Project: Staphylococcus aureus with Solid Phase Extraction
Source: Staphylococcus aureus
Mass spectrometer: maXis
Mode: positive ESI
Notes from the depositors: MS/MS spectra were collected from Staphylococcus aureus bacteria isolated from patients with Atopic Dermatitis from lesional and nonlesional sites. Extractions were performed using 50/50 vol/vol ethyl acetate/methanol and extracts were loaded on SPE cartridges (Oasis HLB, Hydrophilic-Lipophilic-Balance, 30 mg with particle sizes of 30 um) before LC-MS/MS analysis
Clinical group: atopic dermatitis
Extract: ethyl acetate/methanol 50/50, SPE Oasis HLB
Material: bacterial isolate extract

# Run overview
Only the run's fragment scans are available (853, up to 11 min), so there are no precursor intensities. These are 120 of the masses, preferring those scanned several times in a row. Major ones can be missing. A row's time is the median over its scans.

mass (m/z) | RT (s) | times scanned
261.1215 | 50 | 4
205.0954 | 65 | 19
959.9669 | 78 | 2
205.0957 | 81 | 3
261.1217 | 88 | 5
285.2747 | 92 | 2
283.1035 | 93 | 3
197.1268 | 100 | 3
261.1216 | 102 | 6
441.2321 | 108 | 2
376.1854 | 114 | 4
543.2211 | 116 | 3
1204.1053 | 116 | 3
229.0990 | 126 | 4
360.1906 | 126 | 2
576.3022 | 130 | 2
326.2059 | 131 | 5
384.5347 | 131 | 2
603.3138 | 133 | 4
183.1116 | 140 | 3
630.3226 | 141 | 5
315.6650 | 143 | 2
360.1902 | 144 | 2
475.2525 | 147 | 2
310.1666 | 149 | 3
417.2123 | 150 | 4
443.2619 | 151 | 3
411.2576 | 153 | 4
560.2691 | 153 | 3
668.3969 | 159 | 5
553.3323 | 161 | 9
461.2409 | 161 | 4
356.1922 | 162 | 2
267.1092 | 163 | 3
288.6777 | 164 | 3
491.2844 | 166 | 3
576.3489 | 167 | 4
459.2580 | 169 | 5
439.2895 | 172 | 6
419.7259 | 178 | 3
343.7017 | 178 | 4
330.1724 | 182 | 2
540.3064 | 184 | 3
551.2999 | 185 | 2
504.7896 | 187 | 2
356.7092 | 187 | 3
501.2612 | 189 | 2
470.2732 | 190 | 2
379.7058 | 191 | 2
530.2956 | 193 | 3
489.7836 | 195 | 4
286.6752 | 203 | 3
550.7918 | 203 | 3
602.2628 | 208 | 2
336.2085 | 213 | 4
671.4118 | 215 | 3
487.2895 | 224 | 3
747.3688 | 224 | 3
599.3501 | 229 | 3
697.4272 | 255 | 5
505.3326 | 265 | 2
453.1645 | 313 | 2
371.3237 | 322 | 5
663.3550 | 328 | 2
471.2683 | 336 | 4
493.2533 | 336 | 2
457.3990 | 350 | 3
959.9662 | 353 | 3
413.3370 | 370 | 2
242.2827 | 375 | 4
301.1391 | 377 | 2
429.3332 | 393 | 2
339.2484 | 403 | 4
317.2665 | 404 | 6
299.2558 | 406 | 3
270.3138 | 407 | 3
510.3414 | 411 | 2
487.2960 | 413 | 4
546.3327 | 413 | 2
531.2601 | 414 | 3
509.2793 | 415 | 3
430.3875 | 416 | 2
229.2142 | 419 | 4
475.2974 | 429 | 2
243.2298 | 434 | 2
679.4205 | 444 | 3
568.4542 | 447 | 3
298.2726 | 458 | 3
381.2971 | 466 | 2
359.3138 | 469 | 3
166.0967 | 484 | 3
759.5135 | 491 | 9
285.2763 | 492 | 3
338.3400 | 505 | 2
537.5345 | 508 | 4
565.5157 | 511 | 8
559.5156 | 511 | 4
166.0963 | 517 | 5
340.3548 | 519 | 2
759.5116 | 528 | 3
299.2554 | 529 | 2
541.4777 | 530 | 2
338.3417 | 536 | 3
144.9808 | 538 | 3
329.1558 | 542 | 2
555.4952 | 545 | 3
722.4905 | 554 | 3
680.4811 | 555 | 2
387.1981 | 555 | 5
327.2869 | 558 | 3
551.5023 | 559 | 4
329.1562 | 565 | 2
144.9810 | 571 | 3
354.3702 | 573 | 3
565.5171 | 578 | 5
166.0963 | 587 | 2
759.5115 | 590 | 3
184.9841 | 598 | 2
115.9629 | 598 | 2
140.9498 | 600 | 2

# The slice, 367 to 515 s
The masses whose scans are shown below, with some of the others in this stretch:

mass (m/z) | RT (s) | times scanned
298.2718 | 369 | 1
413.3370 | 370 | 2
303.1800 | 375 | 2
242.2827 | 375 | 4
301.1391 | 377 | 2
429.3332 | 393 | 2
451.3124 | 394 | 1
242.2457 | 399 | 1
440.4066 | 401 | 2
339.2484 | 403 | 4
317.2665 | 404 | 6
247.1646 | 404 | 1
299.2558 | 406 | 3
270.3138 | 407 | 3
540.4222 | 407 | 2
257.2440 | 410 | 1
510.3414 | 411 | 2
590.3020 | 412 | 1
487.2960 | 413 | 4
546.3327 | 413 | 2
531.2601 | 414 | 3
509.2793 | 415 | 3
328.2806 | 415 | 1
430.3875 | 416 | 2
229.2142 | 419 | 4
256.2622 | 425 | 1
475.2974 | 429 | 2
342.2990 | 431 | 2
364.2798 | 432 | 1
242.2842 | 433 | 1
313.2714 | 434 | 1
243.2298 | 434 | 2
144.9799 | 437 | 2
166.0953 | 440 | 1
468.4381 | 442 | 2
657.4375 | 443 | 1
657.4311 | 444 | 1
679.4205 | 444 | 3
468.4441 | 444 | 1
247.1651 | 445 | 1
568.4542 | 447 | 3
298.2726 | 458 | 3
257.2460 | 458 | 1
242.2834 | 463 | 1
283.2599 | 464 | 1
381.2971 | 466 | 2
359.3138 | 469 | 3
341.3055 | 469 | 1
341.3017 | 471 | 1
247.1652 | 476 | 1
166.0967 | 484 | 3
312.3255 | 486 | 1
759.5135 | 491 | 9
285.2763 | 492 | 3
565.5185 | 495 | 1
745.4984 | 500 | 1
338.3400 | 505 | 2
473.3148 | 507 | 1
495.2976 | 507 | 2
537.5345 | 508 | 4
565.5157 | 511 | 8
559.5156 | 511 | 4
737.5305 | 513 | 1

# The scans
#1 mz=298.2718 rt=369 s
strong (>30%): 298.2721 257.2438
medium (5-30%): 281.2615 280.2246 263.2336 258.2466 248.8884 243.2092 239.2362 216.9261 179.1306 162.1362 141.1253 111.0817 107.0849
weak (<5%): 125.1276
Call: Neutral losses: H2O + NH3 to 263.2336. Tentative composition C18H36NO2+. A better scan would help confirm this.

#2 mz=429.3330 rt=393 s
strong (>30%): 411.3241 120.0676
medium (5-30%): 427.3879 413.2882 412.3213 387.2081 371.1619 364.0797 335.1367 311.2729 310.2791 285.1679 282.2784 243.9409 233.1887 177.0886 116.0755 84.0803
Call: Neutral losses: H2O to 411.3241. Tentative composition C23H45N2O5+. A better scan would help confirm this.

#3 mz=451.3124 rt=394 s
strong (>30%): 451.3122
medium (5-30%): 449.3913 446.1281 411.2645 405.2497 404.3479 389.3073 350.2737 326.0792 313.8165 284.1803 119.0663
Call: Tentative composition C23H44N2NaO5+. This ion alone may not settle the call.

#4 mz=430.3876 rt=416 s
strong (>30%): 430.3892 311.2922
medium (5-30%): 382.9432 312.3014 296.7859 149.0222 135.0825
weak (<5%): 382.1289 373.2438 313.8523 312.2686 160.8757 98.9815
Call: Tentative composition C25H52NO4+. A better scan would help confirm this.

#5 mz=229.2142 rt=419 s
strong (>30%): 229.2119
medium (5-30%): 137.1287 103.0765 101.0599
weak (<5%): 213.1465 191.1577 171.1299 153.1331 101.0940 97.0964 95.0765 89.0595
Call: Small ions: 89.0595 C4H9O2+.

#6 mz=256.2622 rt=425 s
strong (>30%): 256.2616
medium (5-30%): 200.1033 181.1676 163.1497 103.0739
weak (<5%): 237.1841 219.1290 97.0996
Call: Tentative composition C16H34NO+.

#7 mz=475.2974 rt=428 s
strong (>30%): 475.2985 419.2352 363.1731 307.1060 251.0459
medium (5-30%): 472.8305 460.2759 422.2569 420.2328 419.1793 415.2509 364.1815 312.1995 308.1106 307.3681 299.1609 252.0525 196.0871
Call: Neutral losses: C4H8 to 419.2352. Assigned ions: 419.2352 C24H36O4P+, 363.1731 C20H28O4P+, 307.1060 C16H20O4P+. Tentatively bis(2,4-ditert-butylphenyl) hydrogen phosphate, CC(C)(C)c1ccc(OP(=O)(O)Oc2ccc(C(C)(C)C)cc2C(C)(C)C)c(C(C)(C)C)c1 (C28H43O4P, [M+H]+).
Candidates for C28H43O4P [M+H]+, with the chance of each: 0.69 bis(2,4-ditert-butylphenyl) hydrogen phosphate, CC(C)(C)c1ccc(OP(=O)(O)Oc2ccc(C(C)(C)C)cc2C(C)(C)C)c(C(C)(C)C)c1; 0.31 none of these

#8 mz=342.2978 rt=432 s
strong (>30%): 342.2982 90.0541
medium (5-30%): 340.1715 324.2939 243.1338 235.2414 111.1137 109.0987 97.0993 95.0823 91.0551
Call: Ion C20H40NO3+, likely [M+H]+ of C20H39NO3; structure open. A better scan would help confirm this.
Candidates for C20H39NO3 [M+H]+, with the chance of each: 0.12 Ala-C17:0, CCCCCCCCCCCCCCCCC(=O)NC(C)C(=O)O (in silico); 0.88 none of these

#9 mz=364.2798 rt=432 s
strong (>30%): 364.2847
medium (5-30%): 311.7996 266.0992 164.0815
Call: Comes out with scan 8, and the two masses fit one molecule, C20H39NO3, as [M+H]+ there and [M+Na]+ here. The ion is then C20H39NNaO3+.

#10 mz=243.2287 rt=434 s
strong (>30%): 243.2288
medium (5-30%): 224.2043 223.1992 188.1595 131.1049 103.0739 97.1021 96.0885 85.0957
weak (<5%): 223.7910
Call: Tentative composition C15H31O2+. A better scan would help confirm this.

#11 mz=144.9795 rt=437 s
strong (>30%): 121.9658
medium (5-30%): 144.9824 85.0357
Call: Tentative composition C2H7ClO3P+. A better scan would help confirm this. Much of the strong signal is not assigned to this ion.

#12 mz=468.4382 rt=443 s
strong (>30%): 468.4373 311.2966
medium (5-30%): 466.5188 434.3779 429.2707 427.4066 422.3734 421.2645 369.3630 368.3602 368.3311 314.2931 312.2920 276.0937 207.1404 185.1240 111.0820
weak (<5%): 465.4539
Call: Ion formula C29H58NO3+; adduct and structure open. A better scan would help confirm this.

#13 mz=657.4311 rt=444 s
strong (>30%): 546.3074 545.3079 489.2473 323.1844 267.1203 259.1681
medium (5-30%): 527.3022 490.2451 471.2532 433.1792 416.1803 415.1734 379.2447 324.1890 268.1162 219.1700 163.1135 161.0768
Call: Tentatively CC(C)(C)c1cc(CCC(=O)OCC(CO)(CO)COC(=O)CCc2cc(C(C)(C)C)c(O)c(C(C)(C)C)c2)cc(C(C)(C)C)c1O (C39H60O8, [M+H]+). A better scan would help confirm this.
Candidates for C39H60O8 [M+H]+, with the chance of each: 0.52 CC(C)(C)c1cc(CCC(=O)OCC(CO)(CO)COC(=O)CCc2cc(C(C)(C)C)c(O)c(C(C)(C)C)c2)cc(C(C)(C)C)c1O; 0.03 CC(C)(C)c1cc(CCC(=O)OCC(C)(COC(=O)CCc2cc(C(C)(C)C)c(O)c(C(C)(C)C)c2)C(O)O)cc(C(C)(C)C)c1O; 0.45 none of these

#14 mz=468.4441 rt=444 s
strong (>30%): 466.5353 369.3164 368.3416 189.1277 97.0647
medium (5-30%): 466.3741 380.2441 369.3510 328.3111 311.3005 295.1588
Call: Tentative composition C29H58NO3+. A better scan would help confirm this.

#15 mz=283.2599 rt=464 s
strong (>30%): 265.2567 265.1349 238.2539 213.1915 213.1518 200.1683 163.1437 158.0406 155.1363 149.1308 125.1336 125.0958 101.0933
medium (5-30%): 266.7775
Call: Tentative composition C18H35O2+. A better scan would help confirm this. Much of the strong signal is not assigned to this ion.

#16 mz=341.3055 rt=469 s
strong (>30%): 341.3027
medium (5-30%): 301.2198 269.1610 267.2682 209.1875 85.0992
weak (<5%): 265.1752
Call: Tentative composition C21H41O3+. This ion alone may not settle the call.

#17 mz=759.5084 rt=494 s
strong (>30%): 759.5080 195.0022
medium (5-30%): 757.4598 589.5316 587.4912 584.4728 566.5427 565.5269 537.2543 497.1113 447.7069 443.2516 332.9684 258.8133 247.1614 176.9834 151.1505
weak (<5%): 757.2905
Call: Peaks explained: 443.2516 C21H41NaO6P+, 195.0022 C3H9NaO6P+. Tentative composition C39H77NaO10P+.

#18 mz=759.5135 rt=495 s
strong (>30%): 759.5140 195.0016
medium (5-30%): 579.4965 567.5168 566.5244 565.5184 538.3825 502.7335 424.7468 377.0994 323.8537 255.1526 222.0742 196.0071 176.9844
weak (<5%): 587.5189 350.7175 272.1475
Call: Ion C39H77NaO10P+, likely [M+Na]+ of C39H77O10P; structure open.

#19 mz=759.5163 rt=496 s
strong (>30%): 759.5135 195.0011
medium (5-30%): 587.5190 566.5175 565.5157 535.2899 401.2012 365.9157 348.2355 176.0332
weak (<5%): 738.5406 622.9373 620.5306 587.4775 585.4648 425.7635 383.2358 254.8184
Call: Tentative composition C39H77NaO10P+.

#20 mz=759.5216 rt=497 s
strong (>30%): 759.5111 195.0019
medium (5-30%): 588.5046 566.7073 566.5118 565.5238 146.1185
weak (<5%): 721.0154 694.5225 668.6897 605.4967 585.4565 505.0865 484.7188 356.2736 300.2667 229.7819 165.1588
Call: Tentative composition C39H77NaO10P+.

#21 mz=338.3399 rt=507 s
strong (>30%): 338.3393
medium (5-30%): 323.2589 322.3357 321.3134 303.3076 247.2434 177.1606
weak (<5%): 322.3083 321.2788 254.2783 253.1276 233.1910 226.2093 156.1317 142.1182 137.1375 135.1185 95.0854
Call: Neutral losses: NH3 to 321.3134. Ion formula C22H44NO+; adduct and structure open. A better scan would help confirm this.

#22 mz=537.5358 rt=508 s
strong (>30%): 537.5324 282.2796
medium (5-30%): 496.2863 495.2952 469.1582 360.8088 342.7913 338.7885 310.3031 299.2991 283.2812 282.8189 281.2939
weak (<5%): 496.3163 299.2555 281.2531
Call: Assigned ions: 282.2796 C18H36NO+, 281.2939 C18H37N2+. Tentatively N-[2-(hexadecanoylamino)ethyl]hexadecanamide, CCCCCCCCCCCCCCCC(=O)NCCNC(=O)CCCCCCCCCCCCCCC or a related isomer (C34H68N2O2, [M+H]+). Class: Fatty Acyls.

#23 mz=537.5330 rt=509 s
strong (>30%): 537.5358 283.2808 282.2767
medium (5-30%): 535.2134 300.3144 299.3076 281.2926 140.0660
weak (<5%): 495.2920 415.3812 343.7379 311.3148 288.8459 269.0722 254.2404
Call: Assigned product ions: 299.3076 C18H39N2O+, 282.2767 C18H36NO+, 281.2926 C18H37N2+. Tentatively N-[2-(hexadecanoylamino)ethyl]hexadecanamide, CCCCCCCCCCCCCCCC(=O)NCCNC(=O)CCCCCCCCCCCCCCC or a related isomer (C34H68N2O2, [M+H]+). Class: Fatty Acyls.

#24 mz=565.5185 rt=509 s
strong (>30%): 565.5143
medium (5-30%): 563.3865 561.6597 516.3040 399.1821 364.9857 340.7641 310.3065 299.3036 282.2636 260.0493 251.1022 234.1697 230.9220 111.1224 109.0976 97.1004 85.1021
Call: Small ions: 97.1004 C7H13+, 85.1021 C6H13+.

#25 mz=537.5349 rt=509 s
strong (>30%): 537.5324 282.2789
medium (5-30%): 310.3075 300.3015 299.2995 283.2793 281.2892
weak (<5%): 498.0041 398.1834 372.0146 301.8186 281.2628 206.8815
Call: Tentatively N-[2-(hexadecanoylamino)ethyl]hexadecanamide, CCCCCCCCCCCCCCCC(=O)NCCNC(=O)CCCCCCCCCCCCCCC or a related isomer (C34H68N2O2, [M+H]+). Class: Fatty Acyls. A better scan would help confirm this.

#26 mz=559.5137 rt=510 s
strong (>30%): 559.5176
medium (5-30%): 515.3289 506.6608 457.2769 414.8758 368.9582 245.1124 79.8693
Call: Comes out with scan 22, and the two masses fit one molecule, C34H68N2O2, as [M+H]+ there and [M+Na]+ here. The ion is then C34H68N2NaO2+.

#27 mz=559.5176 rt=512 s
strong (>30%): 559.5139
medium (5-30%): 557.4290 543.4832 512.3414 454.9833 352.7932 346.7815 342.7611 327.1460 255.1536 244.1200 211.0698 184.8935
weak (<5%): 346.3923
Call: Appears at about the same time as scan 22, and the two masses fit one molecule, C34H68N2O2, as [M+H]+ there and [M+Na]+ here. That would make the ion C34H68N2NaO2+.

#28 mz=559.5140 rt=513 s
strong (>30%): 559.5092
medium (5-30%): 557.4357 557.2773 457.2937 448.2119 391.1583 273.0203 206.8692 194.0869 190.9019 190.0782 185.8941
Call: Elutes with scan 22, and the two masses fit one molecule, C34H68N2O2, as [M+H]+ there and [M+Na]+ here. The ion is then C34H68N2NaO2+.

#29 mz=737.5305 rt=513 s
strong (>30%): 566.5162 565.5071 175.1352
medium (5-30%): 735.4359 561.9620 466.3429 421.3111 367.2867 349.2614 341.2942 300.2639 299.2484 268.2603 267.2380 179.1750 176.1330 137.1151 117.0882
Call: Tentative composition C39H78O10P+.

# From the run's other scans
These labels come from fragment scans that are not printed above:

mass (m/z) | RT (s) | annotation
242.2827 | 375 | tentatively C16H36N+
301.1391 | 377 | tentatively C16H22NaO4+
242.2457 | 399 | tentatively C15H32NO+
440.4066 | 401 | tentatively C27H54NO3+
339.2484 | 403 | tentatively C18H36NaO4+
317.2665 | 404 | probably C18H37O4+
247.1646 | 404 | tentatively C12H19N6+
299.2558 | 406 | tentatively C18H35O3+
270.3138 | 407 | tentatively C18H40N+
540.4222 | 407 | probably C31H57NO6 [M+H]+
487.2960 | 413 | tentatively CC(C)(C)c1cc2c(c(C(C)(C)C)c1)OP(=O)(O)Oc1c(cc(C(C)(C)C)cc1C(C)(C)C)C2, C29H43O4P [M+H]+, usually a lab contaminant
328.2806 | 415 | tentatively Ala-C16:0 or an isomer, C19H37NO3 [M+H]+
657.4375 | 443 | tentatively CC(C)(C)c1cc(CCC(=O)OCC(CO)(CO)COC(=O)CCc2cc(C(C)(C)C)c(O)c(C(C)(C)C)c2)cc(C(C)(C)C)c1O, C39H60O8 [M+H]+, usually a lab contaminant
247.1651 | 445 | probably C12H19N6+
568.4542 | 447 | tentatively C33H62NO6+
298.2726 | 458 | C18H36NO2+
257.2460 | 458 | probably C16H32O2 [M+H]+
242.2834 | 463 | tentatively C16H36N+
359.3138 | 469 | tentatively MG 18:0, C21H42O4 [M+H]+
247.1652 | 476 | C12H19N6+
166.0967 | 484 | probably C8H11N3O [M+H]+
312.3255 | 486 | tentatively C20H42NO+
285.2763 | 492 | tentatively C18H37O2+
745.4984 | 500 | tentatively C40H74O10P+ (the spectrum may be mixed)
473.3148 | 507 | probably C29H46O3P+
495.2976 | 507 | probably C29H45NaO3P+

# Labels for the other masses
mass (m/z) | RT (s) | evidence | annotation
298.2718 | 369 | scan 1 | tentatively C18H36NO2+
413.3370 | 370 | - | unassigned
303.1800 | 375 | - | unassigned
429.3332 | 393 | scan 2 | tentatively C23H45N2O5+
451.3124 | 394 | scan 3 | tentatively C23H44N2NaO5+
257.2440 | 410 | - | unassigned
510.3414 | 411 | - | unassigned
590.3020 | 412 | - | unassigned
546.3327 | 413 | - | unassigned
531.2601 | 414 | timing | probably [M+2Na-H]+ of the molecule that gives 487.2960 (C29H43O4P), usually a lab contaminant
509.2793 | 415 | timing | probably [M+Na]+ of the molecule that gives 487.2960 (C29H43O4P), usually a lab contaminant
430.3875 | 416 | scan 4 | tentatively C25H52NO4+
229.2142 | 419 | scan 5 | unassigned
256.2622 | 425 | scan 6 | tentatively C16H34NO+
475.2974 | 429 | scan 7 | tentatively bis(2,4-ditert-butylphenyl) hydrogen phosphate, C28H43O4P [M+H]+, usually a lab contaminant
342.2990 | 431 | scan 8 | probably C20H39NO3 [M+H]+
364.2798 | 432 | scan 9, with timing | probably [M+Na]+ of the molecule that gives 342.2990 (C20H39NO3)
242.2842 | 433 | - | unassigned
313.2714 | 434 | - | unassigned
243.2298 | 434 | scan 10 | tentatively C15H31O2+
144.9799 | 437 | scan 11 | tentatively C2H7ClO3P+ (the spectrum may be mixed)
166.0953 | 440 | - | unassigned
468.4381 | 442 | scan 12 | probably C29H58NO3+
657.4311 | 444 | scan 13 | tentatively CC(C)(C)c1cc(CCC(=O)OCC(CO)(CO)COC(=O)CCc2cc(C(C)(C)C)c(O)c(C(C)(C)C)c2)cc(C(C)(C)C)c1O, C39H60O8 [M+H]+, usually a lab contaminant
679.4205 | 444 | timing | probably [M+Na]+ of the molecule that gives 657.4375 (C39H60O8), usually a lab contaminant
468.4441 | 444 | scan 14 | tentatively C29H58NO3+
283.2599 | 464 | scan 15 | tentatively C18H35O2+ (the spectrum may be mixed)
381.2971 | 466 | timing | probably [M+Na]+ of the molecule that gives 359.3138 (tentatively MG 18:0)
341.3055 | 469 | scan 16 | tentatively C21H41O3+
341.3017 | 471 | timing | probably [M+H-H2O]+ of the molecule that gives 359.3138 (tentatively MG 18:0)
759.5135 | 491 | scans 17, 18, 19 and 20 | probably C39H77O10P [M+Na]+
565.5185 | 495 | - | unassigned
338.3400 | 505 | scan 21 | probably C22H44NO+
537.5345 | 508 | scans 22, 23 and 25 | tentatively N-[2-(hexadecanoylamino)ethyl]hexadecanamide or an isomer, C34H68N2O2 [M+H]+, usually a lab contaminant
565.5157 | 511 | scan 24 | unassigned
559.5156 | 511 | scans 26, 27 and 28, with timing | probably [M+Na]+ of the molecule that gives 537.5345 (tentatively N-[2-(hexadecanoylamino)ethyl]hexadecanamide or an isomer), usually a lab contaminant
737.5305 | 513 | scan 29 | tentatively C39H78O10P+

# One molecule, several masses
- At 413 s, 3 masses probably come from one molecule, tentatively CC(C)(C)c1cc2c(c(C(C)(C)C)c1)OP(=O)(O)Oc1c(cc(C(C)(C)C)cc1C(C)(C)C)C2 (C29H43O4P), usually a lab contaminant: 487.2960 [M+H]+, 509.2793 [M+Na]+ and 531.2601 [M+2Na-H]+.
- At 431 s, 2 masses probably come from one molecule, C20H39NO3: 342.2990 [M+H]+ and 364.2798 [M+Na]+.
- At 443 s, 2 masses probably come from one molecule, tentatively CC(C)(C)c1cc(CCC(=O)OCC(CO)(CO)COC(=O)CCc2cc(C(C)(C)C)c(O)c(C(C)(C)C)c2)cc(C(C)(C)C)c1O (C39H60O8), usually a lab contaminant: 657.4375 [M+H]+ and 679.4205 [M+Na]+.
- At 469 s, 3 masses probably come from one molecule, tentatively MG 18:0 (C21H42O4): 359.3138 [M+H]+, 381.2971 [M+Na]+ and 341.3017 [M+H-H2O]+.
- At 508 s, 2 masses probably come from one molecule, tentatively N-[2-(hexadecanoylamino)ethyl]hexadecanamide or an isomer (C34H68N2O2), usually a lab contaminant: 537.5345 [M+H]+ and 559.5156 [M+Na]+.